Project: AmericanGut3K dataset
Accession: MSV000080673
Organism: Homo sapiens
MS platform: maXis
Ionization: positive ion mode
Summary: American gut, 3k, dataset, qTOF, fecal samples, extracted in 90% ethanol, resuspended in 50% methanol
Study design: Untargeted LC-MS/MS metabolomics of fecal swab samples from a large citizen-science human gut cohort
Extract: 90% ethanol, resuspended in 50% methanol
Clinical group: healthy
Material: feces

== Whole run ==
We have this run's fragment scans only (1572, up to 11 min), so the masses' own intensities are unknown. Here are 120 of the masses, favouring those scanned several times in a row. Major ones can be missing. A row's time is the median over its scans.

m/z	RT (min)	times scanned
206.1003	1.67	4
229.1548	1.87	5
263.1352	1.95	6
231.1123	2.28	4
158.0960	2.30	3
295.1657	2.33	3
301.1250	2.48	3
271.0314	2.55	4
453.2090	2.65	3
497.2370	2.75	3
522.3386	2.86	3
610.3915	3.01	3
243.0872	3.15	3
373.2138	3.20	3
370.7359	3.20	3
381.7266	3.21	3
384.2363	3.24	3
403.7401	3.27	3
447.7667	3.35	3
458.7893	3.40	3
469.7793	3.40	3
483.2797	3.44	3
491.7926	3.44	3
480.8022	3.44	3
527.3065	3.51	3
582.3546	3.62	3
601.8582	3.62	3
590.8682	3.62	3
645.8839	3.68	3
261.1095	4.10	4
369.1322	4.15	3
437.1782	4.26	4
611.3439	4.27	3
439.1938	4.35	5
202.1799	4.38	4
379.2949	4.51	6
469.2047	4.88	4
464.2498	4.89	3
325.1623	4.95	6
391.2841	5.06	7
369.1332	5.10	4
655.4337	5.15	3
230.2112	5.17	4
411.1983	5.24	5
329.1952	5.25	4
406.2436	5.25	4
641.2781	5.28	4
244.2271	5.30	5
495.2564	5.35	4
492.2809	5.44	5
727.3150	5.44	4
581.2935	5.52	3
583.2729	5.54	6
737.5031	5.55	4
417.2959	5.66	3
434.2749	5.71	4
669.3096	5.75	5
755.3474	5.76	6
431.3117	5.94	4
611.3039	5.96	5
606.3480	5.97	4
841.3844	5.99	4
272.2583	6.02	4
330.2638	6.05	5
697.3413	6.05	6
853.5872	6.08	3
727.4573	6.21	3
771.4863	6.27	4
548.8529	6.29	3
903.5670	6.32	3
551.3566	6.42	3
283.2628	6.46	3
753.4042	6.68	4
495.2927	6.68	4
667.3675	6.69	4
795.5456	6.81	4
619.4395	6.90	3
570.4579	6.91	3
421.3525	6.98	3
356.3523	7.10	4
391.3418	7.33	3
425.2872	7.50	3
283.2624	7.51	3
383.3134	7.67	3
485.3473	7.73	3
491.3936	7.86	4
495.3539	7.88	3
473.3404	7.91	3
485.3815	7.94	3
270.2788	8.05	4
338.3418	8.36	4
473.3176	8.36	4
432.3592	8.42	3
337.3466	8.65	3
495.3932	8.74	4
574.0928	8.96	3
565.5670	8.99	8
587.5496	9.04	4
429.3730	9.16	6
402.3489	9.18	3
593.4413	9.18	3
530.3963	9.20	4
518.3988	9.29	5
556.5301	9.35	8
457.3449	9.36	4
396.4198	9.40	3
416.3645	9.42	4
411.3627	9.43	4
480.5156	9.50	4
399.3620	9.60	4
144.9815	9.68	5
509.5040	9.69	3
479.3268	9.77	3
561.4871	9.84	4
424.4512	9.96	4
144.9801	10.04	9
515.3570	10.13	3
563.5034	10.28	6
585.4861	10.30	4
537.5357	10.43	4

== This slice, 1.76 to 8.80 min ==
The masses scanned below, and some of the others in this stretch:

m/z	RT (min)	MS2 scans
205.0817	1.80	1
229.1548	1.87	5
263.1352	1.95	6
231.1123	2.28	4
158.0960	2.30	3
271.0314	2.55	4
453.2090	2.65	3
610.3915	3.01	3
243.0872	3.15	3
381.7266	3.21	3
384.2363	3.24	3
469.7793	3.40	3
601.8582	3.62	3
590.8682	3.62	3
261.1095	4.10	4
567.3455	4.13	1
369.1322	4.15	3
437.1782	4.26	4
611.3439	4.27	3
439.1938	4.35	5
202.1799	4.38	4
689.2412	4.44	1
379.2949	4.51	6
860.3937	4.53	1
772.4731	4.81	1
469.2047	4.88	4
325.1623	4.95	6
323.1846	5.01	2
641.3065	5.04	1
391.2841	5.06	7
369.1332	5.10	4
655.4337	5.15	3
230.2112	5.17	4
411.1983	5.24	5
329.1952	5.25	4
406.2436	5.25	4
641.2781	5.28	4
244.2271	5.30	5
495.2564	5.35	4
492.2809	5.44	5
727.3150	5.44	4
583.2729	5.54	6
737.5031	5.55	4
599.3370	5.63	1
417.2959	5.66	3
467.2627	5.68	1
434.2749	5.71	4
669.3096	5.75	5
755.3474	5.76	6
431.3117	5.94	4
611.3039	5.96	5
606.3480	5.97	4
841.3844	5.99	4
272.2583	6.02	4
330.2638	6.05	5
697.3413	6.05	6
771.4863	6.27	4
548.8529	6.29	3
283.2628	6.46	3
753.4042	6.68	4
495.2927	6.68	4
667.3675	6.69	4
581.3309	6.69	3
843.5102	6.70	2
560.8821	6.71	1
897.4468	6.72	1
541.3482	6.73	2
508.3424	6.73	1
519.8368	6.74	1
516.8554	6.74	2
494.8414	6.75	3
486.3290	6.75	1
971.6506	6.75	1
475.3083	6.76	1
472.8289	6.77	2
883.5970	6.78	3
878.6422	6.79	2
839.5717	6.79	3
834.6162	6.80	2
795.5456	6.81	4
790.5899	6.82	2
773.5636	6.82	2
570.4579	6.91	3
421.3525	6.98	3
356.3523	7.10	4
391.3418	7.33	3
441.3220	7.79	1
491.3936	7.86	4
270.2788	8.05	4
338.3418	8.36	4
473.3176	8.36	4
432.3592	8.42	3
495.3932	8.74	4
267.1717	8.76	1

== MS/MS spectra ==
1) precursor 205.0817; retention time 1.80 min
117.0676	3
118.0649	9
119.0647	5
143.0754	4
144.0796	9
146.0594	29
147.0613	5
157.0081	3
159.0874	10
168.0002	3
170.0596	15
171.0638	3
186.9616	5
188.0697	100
Unassigned.

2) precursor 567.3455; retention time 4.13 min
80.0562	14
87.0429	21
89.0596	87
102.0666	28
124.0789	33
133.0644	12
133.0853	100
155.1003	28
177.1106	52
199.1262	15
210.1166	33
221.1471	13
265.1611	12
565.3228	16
By mass alone: 133.0853 C6H13O3+, 89.0596 C4H9O2+.

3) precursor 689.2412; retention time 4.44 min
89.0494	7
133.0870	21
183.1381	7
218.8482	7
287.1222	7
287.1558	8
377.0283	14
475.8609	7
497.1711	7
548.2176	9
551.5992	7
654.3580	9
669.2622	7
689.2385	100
No annotation.

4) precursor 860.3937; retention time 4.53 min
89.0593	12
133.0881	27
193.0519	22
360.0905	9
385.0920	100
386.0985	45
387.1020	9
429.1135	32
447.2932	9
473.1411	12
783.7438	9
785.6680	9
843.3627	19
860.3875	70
Mass differences fit NH3 to 843.3627. By mass alone: 89.0593 C4H9O2+.

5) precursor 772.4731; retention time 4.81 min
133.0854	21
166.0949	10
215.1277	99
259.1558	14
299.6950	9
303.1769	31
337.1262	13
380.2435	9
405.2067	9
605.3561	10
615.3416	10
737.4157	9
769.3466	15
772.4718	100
By mass alone: 133.0854 C6H13O3+.

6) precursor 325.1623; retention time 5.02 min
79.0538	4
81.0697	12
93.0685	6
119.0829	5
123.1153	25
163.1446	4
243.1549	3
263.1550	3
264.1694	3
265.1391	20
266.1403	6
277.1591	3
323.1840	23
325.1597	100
Best ion formula, uncertain: C15H26NaO6+. A better scan would help confirm this.

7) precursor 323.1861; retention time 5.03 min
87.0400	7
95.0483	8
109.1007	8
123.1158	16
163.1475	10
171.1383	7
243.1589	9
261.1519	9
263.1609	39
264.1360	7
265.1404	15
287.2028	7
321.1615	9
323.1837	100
By mass alone: 163.1475 C12H19+, 123.1158 C9H15+, 109.1007 C8H13+.

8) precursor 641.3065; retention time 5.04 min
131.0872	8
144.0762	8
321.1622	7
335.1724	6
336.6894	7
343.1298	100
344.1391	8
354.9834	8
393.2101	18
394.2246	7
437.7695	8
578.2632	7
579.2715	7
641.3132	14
By mass alone: 144.0762 C5H10N3O2+.

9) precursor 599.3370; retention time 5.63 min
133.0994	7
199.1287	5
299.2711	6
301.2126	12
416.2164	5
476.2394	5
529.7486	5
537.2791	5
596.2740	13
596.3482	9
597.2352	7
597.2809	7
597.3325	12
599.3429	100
Unknown.

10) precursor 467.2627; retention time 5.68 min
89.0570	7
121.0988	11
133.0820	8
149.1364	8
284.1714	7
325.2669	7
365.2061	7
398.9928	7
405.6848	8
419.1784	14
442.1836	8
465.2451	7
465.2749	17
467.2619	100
Best ion formula, uncertain: C23H40NaO8+. A better scan would help confirm this.

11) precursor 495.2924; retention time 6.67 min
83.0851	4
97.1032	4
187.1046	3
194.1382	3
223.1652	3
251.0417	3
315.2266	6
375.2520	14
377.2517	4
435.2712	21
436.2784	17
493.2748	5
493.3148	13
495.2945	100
Mass differences fit C2H4O2 to 435.2712. By mass alone: 83.0851 C6H11+.

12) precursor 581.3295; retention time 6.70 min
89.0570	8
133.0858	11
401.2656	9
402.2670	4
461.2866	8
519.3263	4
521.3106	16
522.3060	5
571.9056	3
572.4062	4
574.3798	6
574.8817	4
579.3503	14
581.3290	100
Best ion formula, uncertain: C31H49O10+. A better scan would help confirm this.

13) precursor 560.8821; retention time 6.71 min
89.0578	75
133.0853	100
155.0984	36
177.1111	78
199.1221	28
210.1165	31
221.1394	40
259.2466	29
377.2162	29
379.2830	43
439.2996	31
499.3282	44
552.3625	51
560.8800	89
By mass alone: 133.0853 C6H13O3+.

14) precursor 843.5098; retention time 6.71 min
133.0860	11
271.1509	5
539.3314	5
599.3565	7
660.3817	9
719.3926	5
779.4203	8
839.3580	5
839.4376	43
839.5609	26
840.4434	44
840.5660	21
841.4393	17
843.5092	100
By mass alone: 133.0860 C6H13O3+.

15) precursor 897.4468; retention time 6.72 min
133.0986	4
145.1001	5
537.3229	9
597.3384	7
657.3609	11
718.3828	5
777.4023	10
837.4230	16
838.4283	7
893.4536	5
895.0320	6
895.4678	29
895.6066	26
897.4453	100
Best ion formula, uncertain: C43H70NaO18+. A better scan would help confirm this.

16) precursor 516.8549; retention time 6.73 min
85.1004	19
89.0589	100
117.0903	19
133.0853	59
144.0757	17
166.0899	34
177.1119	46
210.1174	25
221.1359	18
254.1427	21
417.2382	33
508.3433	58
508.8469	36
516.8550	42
By mass alone: 144.0757 C5H10N3O2+, 133.0853 C6H13O3+, 117.0903 C6H13O2+, 89.0589 C4H9O2+, 85.1004 C6H13+.

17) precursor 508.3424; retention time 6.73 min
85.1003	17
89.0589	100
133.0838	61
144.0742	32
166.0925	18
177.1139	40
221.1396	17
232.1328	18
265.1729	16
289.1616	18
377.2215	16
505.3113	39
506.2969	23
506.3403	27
By mass alone: 89.0589 C4H9O2+, 85.1003 C6H13+.

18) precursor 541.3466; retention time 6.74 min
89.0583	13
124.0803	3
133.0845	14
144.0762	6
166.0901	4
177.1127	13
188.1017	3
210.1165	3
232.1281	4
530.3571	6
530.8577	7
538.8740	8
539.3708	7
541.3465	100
By mass alone: 144.0762 C5H10N3O2+.

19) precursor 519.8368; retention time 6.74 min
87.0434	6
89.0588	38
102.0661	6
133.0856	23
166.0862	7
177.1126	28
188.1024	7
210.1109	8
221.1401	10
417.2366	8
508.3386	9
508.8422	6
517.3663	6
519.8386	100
By mass alone: 166.0862 C9H12NO2+, 133.0856 C6H13O3+, 102.0661 C3H8N3O+, 89.0588 C4H9O2+, 87.0434 C4H7O2+.

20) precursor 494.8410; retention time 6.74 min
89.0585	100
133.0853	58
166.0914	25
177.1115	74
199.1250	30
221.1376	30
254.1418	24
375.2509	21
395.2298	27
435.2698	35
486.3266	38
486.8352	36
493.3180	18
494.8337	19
By mass alone: 133.0853 C6H13O3+.

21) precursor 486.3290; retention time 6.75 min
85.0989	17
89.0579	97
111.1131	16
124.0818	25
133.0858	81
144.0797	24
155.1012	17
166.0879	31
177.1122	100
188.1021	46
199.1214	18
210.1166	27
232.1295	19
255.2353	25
By mass alone: 144.0797 C10H10N+, 133.0858 C6H13O3+.

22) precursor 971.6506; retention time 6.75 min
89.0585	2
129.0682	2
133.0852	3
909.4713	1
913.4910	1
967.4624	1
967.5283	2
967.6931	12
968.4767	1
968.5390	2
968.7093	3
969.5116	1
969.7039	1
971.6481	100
Composition C47H96NaO18+; not identified further. Another ion of the same compound would help confirm this.

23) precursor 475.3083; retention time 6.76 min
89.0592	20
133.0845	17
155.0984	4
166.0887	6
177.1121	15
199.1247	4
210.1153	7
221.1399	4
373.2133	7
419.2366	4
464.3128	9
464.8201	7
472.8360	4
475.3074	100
By mass alone: 89.0592 C4H9O2+.

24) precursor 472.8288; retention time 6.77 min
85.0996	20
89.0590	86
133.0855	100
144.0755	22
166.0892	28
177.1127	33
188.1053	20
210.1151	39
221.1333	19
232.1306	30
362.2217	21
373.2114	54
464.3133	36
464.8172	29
By mass alone: 133.0855 C6H13O3+, 89.0590 C4H9O2+.

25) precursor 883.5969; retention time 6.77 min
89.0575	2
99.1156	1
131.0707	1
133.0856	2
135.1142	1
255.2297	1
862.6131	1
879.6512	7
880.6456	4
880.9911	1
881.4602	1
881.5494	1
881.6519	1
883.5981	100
Best ion formula, uncertain: C43H88NaO16+. Another ion of the same compound would help confirm this.

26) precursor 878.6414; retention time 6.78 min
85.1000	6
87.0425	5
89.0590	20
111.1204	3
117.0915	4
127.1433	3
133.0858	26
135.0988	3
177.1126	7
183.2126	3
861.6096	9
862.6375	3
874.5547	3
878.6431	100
Mass differences fit NH3 to 861.6096. By mass alone: 133.0858 C6H13O3+, 89.0590 C4H9O2+.

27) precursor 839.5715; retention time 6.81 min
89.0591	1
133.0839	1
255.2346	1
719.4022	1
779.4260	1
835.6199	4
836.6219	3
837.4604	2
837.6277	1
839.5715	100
Best ion formula, uncertain: C41H84NaO15+. Another ion of the same compound would help confirm this.

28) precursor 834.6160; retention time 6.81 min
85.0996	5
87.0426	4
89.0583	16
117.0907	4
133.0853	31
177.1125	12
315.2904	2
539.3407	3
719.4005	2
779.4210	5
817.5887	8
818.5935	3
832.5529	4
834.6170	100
Mass differences fit NH3 to 817.5887. By mass alone: 133.0853 C6H13O3+, 117.0907 C6H13O2+.

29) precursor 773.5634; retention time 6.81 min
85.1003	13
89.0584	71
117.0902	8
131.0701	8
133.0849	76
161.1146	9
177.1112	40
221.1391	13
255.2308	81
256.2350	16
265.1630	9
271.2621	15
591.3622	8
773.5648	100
By mass alone: 131.0701 C6H11O3+, 117.0902 C6H13O2+, 85.1003 C6H13+.

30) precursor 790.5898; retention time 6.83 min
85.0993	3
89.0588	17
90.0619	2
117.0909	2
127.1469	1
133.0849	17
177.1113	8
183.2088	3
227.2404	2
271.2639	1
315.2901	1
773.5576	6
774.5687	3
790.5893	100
Ion C39H84NO14+, likely [M+NH4]+ of C39H80O14; structure open. Confidence 0.90. Likely class: Organooxygen compounds.
Peak formulas, by exact mass: m/z 89.0588 C4H9O2+; m/z 117.0909 C6H13O2+; m/z 127.1469 C9H19+; m/z 133.0849 C6H13O3+; m/z 773.5576 C39H81O14+ (loss of NH3); m/z 790.5893 precursor
Ranked candidates for C39H80O14 [M+NH4]+: CCCCCCCCCCCCCOCCOCCOCCOCCOCCOCCOCCOCCOCCOCCOCCOCCOCCO (37%); CC(C)CCCCCCCCCCOCCOCCOCCOCCOCCOCCOCCOCCOCCOCCOCCOCCOCCO (6%); something else (57%)

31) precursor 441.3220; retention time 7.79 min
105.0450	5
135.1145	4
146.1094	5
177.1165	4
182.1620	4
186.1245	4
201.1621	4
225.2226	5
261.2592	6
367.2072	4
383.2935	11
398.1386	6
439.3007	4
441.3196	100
By mass alone: 105.0450 C6H5N2+.

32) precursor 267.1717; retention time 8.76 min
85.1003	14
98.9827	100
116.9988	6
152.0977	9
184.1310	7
Ion C12H28O4P+, likely [M+H]+ of C12H27O4P; structure open.

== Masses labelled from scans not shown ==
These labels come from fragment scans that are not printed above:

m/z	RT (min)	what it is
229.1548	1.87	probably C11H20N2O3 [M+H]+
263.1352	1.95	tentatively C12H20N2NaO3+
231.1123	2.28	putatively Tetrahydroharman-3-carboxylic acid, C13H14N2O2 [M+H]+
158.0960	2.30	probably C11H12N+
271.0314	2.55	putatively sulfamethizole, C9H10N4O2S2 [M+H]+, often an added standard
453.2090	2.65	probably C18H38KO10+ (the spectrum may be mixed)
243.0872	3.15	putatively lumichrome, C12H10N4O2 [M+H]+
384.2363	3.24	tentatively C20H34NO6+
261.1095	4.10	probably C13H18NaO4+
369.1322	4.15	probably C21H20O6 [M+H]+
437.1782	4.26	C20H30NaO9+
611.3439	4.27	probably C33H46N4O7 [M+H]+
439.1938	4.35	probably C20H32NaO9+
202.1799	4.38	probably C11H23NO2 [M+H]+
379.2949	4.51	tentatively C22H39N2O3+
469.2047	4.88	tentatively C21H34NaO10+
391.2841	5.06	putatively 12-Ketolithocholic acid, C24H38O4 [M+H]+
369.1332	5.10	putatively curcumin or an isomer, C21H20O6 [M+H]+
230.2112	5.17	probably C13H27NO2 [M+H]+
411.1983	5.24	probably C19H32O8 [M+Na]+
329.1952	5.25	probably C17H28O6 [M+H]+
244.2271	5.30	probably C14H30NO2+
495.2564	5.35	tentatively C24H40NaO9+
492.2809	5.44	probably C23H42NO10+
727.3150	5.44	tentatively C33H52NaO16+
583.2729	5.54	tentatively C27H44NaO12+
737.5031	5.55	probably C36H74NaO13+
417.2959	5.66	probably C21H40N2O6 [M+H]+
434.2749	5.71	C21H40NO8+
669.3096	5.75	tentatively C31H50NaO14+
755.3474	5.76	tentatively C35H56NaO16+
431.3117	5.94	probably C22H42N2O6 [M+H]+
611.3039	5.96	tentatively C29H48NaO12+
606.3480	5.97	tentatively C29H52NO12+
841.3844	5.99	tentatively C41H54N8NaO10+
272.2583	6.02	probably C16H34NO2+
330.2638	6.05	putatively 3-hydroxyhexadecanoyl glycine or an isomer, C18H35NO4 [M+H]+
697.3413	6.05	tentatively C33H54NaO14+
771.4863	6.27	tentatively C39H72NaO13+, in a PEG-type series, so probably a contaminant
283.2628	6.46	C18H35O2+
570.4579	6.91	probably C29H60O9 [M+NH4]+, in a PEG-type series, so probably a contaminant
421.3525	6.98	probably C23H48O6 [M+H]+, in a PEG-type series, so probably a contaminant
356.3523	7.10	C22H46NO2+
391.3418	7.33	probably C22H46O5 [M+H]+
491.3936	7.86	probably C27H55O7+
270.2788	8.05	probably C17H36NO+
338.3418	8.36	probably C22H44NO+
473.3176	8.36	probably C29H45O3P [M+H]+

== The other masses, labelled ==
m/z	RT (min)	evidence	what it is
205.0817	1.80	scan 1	no label
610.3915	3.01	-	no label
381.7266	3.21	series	likely a PEG-type polymer or detergent, one of a series with steps of C2H4O
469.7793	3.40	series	likely a PEG-type polymer or detergent, one of a series with steps of C2H4O
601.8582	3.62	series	likely a PEG-type polymer or detergent, one of a series with steps of C2H4O
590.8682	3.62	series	likely a PEG-type polymer or detergent, one of a series with steps of C2H4O
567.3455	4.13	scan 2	no label
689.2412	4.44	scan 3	no label
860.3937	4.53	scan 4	no label
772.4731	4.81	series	likely a PEG-type polymer or detergent, one of a series with steps of C2H4O
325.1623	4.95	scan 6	tentatively C15H26NaO6+
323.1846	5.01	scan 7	no label
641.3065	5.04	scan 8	no label
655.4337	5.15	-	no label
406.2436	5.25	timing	probably [M+NH4]+ of the molecule that gives 411.1983 (C19H32O8)
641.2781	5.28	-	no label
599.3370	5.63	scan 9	no label
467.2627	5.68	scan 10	tentatively C23H40NaO8+
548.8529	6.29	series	likely a PEG-type polymer or detergent, one of a series with steps of C2H4O
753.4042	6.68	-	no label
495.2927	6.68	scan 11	no label
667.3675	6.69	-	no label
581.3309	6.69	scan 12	tentatively C31H49O10+
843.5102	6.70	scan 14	no label
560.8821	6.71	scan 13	no label
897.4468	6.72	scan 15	tentatively C43H70NaO18+
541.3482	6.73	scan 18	no label
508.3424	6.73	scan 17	no label
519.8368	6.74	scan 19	no label
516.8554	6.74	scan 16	no label
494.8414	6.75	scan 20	no label
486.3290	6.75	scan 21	no label
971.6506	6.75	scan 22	probably C47H96NaO18+, in a PEG-type series, so probably a contaminant
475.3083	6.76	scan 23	no label
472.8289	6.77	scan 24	no label
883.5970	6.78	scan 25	tentatively C43H88NaO16+, in a PEG-type series, so probably a contaminant
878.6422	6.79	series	likely a PEG-type polymer or detergent, one of a series with steps of C2H4O
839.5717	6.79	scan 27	tentatively C41H84NaO15+, in a PEG-type series, so probably a contaminant
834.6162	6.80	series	likely a PEG-type polymer or detergent, one of a series with steps of C2H4O
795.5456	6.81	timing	probably [M+Na]+ of the molecule that gives 790.5899 (C39H80O14), in a PEG-type series, so probably a contaminant
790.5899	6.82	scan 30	probably C39H80O14 [M+NH4]+, in a PEG-type series, so probably a contaminant
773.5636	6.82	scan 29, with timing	probably [M+H]+ of the molecule that gives 790.5899 (C39H80O14), in a PEG-type series, so probably a contaminant
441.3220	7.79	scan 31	no label
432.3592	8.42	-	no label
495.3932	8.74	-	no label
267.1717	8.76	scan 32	probably C12H27O4P [M+H]+

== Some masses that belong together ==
- At 5.24 min, 2 masses probably come from one molecule, C19H32O8: 411.1983 [M+Na]+ and 406.2436 [M+NH4]+.
- At 6.82 min, 3 masses probably come from one molecule, C39H80O14, in a PEG-type series, so probably a contaminant: 790.5899 [M+NH4]+, 773.5636 [M+H]+ and 795.5456 [M+Na]+.